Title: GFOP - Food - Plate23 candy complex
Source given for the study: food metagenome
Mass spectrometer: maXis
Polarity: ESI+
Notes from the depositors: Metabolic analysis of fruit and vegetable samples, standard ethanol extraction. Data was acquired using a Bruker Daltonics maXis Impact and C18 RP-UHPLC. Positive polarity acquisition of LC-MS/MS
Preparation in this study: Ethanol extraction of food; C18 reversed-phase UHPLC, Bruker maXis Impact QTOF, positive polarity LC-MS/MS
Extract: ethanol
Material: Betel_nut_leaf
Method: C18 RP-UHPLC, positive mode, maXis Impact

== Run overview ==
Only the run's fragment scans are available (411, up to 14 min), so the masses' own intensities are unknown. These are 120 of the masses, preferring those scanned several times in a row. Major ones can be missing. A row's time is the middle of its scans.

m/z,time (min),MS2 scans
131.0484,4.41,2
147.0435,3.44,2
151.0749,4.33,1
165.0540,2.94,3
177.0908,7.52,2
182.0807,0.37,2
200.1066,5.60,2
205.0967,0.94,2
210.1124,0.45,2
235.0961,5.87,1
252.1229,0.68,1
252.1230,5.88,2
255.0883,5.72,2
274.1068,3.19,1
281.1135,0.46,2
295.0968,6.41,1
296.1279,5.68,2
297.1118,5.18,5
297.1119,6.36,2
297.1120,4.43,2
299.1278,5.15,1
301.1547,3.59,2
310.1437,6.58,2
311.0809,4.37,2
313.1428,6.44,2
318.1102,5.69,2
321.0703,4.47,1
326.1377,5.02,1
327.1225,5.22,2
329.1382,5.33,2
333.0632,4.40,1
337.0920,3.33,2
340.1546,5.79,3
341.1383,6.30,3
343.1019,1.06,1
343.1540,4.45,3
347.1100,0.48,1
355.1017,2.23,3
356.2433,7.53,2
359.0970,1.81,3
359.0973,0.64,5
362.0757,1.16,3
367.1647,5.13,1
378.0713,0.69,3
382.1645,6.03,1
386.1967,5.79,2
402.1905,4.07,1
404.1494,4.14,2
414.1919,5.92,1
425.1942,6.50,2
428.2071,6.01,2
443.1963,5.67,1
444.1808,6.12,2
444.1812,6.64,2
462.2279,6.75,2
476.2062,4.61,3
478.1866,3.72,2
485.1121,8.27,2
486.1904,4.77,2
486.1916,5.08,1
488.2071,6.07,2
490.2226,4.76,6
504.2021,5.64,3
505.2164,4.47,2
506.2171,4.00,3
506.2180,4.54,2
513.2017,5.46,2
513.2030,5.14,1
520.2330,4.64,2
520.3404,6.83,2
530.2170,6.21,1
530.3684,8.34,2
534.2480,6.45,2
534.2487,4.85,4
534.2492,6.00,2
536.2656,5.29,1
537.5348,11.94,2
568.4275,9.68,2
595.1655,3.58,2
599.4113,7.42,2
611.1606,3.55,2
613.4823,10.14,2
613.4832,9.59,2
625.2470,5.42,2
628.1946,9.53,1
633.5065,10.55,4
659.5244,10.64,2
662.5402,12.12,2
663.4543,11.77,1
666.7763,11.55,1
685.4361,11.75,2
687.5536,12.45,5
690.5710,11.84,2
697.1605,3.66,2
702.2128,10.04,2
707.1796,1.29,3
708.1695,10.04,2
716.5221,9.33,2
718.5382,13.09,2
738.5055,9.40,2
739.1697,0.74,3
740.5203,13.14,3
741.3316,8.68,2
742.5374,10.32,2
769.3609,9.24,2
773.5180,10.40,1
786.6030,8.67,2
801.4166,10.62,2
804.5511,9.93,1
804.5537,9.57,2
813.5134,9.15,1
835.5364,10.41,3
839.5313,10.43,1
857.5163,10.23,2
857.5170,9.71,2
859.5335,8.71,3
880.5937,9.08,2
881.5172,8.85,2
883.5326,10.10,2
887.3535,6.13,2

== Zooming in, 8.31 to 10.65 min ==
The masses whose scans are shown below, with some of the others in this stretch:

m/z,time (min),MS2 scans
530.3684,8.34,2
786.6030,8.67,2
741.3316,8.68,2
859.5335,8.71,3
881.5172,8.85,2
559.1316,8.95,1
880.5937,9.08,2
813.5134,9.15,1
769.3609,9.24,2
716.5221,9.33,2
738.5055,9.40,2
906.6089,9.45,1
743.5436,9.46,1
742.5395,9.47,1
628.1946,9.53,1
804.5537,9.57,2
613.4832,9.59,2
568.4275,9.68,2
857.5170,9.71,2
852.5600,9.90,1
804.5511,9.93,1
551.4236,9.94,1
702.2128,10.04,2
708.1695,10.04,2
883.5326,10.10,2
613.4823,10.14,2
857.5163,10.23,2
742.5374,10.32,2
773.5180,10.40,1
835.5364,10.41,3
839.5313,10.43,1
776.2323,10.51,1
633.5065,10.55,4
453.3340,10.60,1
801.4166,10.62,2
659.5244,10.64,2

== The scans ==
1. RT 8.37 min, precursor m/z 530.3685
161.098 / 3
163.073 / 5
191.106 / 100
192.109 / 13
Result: Ion formula probably C28H52NO8+. Confidence 0.59.
Fragment ions:
- m/z 191.106 C12H15O2+

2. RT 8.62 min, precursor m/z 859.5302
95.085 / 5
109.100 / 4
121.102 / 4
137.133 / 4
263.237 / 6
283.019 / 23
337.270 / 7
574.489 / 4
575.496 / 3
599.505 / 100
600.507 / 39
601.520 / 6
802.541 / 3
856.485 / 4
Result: Ion formula C45H80O13P+; adduct and structure open.

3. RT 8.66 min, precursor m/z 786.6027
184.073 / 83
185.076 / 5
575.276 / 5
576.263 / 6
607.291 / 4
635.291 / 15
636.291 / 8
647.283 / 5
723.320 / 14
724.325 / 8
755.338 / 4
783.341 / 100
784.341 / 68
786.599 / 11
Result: Fragments are those of a phosphatidylcholine. Mass fits PC 36:2, C44H84NO8P, as [M+H]+.
Fragment ions:
- m/z 184.073 C5H15NO4P+
- m/z 786.599 C44H85NO8P+ precursor

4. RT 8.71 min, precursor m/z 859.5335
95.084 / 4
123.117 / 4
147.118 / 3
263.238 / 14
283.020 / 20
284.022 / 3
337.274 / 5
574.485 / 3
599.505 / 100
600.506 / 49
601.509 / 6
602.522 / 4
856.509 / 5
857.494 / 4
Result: Tentatively the lipid PI 36:4 (C45H79O13P, [M+H]+). Confidence 0.60.
Fragment ions:
- m/z 283.020 C8H12O9P+
- m/z 337.274 C21H37O3+
- m/z 599.505 C39H67O4+

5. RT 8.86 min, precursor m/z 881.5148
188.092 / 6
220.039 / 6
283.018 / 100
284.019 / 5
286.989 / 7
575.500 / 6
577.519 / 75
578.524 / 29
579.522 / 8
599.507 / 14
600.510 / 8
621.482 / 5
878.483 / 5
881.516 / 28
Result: [M+Na]+ of PI 36:4, C45H79O13P. Confidence 0.95.
Fragment ions:
- m/z 283.018 C6H13NaO9P+
- m/z 577.519 C37H69O4+
- m/z 881.516 C45H79NaO13P+ precursor

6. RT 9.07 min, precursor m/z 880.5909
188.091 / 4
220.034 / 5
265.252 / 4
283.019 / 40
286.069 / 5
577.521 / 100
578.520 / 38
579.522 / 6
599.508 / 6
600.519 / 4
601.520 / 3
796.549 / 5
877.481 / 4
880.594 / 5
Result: Ion formula C45H87NO13P+; adduct and structure open.

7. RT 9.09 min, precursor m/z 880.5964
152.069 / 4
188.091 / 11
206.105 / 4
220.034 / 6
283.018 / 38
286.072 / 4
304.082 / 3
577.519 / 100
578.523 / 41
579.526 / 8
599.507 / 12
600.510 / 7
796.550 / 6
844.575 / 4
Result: Likely formula C45H86NO13P ([M+H]+, ion C45H87NO13P+). Confidence 0.96. Class: Glycerophospholipids.
Fragment ions:
- m/z 188.091 C8H14NO4+
- m/z 577.519 C37H69O4+
- m/z 600.510 C35H71NO4P+
- m/z 796.550 C44H79NO9P+

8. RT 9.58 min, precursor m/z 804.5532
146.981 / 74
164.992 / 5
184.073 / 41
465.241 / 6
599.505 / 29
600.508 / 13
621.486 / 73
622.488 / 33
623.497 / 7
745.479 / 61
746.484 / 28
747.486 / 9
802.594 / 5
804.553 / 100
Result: Ion formula C44H80NNaO8P+; adduct and structure open. Confidence 0.98. Class: Glycerophospholipids.
Fragment ions:
- m/z 146.981 C2H5NaO4P+
- m/z 164.992 C2H7NaO5P+
- m/z 465.241 C25H38O6P+
- m/z 599.505 C42H65NO+•
- m/z 745.479 C41H71NaO8P+ (loss of C3H9N)
- m/z 804.553 C44H80NNaO8P+ precursor

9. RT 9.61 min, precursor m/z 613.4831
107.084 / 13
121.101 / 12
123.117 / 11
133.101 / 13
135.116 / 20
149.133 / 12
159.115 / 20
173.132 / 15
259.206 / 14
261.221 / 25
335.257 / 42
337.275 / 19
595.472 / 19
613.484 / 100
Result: Likely formula C39H64O5 ([M+H]+, ion C39H65O5+). Confidence 0.93. Class: Glycerolipids.
Fragment ions:
- m/z 121.101 C9H13+
- m/z 123.117 C9H15+
- m/z 133.101 C10H13+
- m/z 135.116 C10H15+
- m/z 149.133 C11H17+
- m/z 159.115 C12H15+
- m/z 173.132 C13H17+
- m/z 259.206 C18H27O+
- m/z 261.221 C18H29O+
- m/z 335.257 C21H35O3+
- m/z 595.472 C39H63O4+ (loss of H2O)
- m/z 613.484 C39H65O5+ precursor

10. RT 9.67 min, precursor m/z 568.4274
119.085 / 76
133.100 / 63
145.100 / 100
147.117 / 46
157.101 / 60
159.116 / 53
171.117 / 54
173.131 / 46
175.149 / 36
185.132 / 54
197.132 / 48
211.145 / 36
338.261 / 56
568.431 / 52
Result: Fragments with one fitting formula: 173.131 C13H17+, 171.117 C13H15+, 159.116 C12H15+, 157.101 C12H13+, 147.117 C11H15+, 145.100 C11H13+, 133.100 C10H13+, 119.085 C9H11+.

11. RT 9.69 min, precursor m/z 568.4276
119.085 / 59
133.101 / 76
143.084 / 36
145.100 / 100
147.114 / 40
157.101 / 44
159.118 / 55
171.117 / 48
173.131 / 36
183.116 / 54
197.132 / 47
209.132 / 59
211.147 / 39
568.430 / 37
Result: Fragments with one fitting formula: 173.131 C13H17+, 157.101 C12H13+, 145.100 C11H13+, 133.101 C10H13+, 119.085 C9H11+.

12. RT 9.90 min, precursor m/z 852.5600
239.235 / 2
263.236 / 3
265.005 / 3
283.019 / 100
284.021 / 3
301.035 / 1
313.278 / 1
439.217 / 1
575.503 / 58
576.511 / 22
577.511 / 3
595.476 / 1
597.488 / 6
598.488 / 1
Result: Ion formula probably C43H83NO13P+.

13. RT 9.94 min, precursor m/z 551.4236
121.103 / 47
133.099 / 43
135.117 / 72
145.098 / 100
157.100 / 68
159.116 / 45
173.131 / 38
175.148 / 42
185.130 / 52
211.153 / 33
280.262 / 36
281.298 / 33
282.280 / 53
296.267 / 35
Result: Ion formula probably C40H55O+.

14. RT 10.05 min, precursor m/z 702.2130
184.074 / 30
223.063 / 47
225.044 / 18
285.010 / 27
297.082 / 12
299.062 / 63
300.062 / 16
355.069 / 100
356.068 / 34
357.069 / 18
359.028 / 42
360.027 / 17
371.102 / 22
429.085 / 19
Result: Likely siloxane background ion. Confidence 0.95.

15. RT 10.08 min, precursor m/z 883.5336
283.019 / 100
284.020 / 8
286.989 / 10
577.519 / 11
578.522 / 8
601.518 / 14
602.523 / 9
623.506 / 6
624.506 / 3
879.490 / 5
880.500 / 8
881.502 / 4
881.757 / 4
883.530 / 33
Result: Likely formula C45H81O13P ([M+Na]+, ion C45H81NaO13P+). Confidence 0.91. Class: Glycerophospholipids.
Fragment ions:
- m/z 577.519 C37H69O4+
- m/z 623.506 C34H71O9+
- m/z 883.530 C45H81NaO13P+ precursor

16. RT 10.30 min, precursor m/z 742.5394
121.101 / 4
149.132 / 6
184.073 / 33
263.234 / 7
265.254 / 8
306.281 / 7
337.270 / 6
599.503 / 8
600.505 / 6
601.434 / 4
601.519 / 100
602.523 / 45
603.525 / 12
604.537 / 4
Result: Ion formula C41H77NO8P+; adduct and structure open. Confidence 0.99. Class: Glycerophospholipids.
Fragment ions:
- m/z 149.132 C11H17+
- m/z 184.073 C5H15NO4P+
- m/z 599.503 C39H67O4+
- m/z 601.519 C39H69O4+

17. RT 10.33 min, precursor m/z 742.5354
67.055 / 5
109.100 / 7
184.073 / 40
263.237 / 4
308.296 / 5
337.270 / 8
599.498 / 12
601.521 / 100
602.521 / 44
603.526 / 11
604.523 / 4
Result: Ion formula C41H77NO8P+; adduct and structure open. This scan alone may not settle the call.

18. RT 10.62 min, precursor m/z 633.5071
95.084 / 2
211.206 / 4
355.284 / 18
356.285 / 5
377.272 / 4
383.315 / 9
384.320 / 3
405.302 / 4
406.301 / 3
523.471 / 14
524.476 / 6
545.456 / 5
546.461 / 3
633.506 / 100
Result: Likely formula C37H70O6 ([M+Na]+, ion C37H70NaO6+). Confidence 0.99. Class: Glycerolipids.
Fragment ions:
- m/z 211.206 C14H27O+
- m/z 355.284 C21H39O4+
- m/z 383.315 C23H43O4+
- m/z 545.456 C35H61O4+
- m/z 633.506 C37H70NaO6+ precursor

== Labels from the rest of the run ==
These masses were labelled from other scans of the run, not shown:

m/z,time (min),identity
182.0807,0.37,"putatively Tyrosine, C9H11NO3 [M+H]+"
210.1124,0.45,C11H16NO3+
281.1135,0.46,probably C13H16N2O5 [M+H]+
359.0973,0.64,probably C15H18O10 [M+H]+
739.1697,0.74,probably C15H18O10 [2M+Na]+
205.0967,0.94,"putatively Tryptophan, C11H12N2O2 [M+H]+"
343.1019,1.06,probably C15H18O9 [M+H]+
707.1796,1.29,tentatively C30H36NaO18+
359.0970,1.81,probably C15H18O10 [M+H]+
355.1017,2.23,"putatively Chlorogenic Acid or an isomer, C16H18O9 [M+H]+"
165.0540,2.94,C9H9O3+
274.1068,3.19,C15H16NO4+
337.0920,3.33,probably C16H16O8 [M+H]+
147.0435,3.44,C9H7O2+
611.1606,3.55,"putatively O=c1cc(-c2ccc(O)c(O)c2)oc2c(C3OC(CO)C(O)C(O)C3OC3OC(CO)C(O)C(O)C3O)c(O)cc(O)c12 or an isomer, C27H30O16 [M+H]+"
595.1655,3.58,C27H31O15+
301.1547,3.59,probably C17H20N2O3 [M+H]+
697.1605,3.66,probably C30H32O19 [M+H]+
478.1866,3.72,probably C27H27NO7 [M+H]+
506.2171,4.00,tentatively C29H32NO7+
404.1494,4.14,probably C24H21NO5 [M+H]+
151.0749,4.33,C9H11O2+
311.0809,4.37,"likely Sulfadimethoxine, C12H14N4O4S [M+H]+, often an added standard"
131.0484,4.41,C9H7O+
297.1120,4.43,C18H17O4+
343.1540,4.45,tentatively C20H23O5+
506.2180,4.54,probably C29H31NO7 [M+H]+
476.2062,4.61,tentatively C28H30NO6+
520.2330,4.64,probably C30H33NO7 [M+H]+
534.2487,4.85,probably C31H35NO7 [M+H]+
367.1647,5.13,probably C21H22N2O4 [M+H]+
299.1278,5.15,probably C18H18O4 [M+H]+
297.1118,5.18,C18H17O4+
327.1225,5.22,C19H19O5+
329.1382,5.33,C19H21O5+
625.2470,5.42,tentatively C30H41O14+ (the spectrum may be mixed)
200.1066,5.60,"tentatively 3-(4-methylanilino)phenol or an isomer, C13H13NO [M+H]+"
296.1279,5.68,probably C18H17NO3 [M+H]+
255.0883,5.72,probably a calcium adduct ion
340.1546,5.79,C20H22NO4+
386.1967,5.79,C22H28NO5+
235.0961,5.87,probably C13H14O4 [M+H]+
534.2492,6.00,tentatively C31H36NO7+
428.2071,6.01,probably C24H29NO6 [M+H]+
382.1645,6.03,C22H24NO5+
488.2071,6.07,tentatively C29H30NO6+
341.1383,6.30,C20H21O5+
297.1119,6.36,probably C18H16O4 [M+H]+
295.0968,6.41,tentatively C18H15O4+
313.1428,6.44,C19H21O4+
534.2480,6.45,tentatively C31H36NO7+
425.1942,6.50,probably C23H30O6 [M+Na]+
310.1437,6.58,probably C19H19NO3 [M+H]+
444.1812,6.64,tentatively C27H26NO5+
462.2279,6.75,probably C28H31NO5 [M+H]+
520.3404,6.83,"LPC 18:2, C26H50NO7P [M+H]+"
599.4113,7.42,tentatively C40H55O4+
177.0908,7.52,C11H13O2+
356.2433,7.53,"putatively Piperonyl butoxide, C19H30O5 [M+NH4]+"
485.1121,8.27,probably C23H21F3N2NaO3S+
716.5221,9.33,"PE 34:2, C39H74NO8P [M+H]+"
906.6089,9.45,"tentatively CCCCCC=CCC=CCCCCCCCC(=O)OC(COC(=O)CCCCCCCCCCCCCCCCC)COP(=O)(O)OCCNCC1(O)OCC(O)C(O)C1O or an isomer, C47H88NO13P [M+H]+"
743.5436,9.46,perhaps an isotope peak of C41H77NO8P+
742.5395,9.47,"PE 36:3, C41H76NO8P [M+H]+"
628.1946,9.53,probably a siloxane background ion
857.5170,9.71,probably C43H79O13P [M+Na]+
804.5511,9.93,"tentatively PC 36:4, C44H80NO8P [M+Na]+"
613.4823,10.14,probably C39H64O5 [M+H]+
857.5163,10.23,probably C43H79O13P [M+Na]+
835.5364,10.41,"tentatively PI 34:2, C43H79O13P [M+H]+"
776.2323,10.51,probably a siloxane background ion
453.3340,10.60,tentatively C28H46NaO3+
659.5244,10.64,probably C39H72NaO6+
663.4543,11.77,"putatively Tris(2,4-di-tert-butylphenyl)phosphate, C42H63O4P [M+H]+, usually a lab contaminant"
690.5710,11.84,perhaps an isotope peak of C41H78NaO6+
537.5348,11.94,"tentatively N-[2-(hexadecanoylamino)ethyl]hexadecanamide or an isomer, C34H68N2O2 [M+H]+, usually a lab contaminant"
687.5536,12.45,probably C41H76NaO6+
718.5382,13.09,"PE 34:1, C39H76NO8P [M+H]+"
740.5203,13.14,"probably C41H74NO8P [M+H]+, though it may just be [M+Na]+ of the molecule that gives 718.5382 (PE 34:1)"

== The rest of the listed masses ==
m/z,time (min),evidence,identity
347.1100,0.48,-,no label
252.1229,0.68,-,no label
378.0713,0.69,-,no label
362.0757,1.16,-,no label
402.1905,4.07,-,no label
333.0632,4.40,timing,"probably [M+Na]+ of the molecule that gives 311.0809 (likely Sulfadimethoxine), often an added standard"
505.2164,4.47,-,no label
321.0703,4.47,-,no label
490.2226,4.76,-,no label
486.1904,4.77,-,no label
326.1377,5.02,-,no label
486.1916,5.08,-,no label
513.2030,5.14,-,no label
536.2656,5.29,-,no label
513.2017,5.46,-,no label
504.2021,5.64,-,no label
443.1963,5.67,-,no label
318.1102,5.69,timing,probably [M+Na]+ of the molecule that gives 296.1279 (C18H17NO3)
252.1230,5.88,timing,probably [M+NH4]+ of the molecule that gives 235.0961 (C13H14O4)
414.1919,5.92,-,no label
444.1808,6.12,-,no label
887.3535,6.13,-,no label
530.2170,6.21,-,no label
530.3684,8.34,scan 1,tentatively C28H52NO8+
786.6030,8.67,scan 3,"PC 36:2, C44H84NO8P [M+H]+"
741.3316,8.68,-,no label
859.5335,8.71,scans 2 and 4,"tentatively PI 36:4, C45H79O13P [M+H]+"
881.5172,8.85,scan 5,"PI 36:4, C45H79O13P [M+Na]+"
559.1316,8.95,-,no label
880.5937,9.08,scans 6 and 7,probably C45H86NO13P [M+H]+
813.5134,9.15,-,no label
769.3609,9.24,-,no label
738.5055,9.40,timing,probably [M+Na]+ of the molecule that gives 716.5221 (PE 34:2)
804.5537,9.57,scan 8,C44H80NNaO8P+
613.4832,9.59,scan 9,probably C39H64O5 [M+H]+
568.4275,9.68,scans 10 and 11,no label
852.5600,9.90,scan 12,tentatively C43H83NO13P+
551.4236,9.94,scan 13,tentatively C40H55O+
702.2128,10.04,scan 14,probably a siloxane background ion
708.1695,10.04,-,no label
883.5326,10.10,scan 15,probably C45H81O13P [M+Na]+
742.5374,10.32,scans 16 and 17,C41H77NO8P+
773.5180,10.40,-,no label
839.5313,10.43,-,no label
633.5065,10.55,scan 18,probably C37H70O6 [M+Na]+
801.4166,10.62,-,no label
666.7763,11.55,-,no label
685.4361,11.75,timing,"probably [M+Na]+ of the molecule that gives 663.4543 (putatively Tris(2,4-di-tert-butylphenyl)phosphate), usually a lab contaminant"
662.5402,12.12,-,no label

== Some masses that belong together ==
- At 4.37 min, 2 masses probably come from one molecule, likely Sulfadimethoxine (C12H14N4O4S), often an added standard: 311.0809 [M+H]+ and 333.0632 [M+Na]+.
- At 5.68 min, 2 masses probably come from one molecule, C18H17NO3: 296.1279 [M+H]+ and 318.1102 [M+Na]+.
- At 5.87 min, 2 masses probably come from one molecule, C13H14O4: 235.0961 [M+H]+ and 252.1230 [M+NH4]+.
- At 9.33 min, 2 masses probably come from one molecule, PE 34:2 (C39H74NO8P): 716.5221 [M+H]+ and 738.5055 [M+Na]+.
- At 11.77 min, 2 masses probably come from one molecule, putatively Tris(2,4-di-tert-butylphenyl)phosphate (C42H63O4P), usually a lab contaminant: 663.4543 [M+H]+ and 685.4361 [M+Na]+.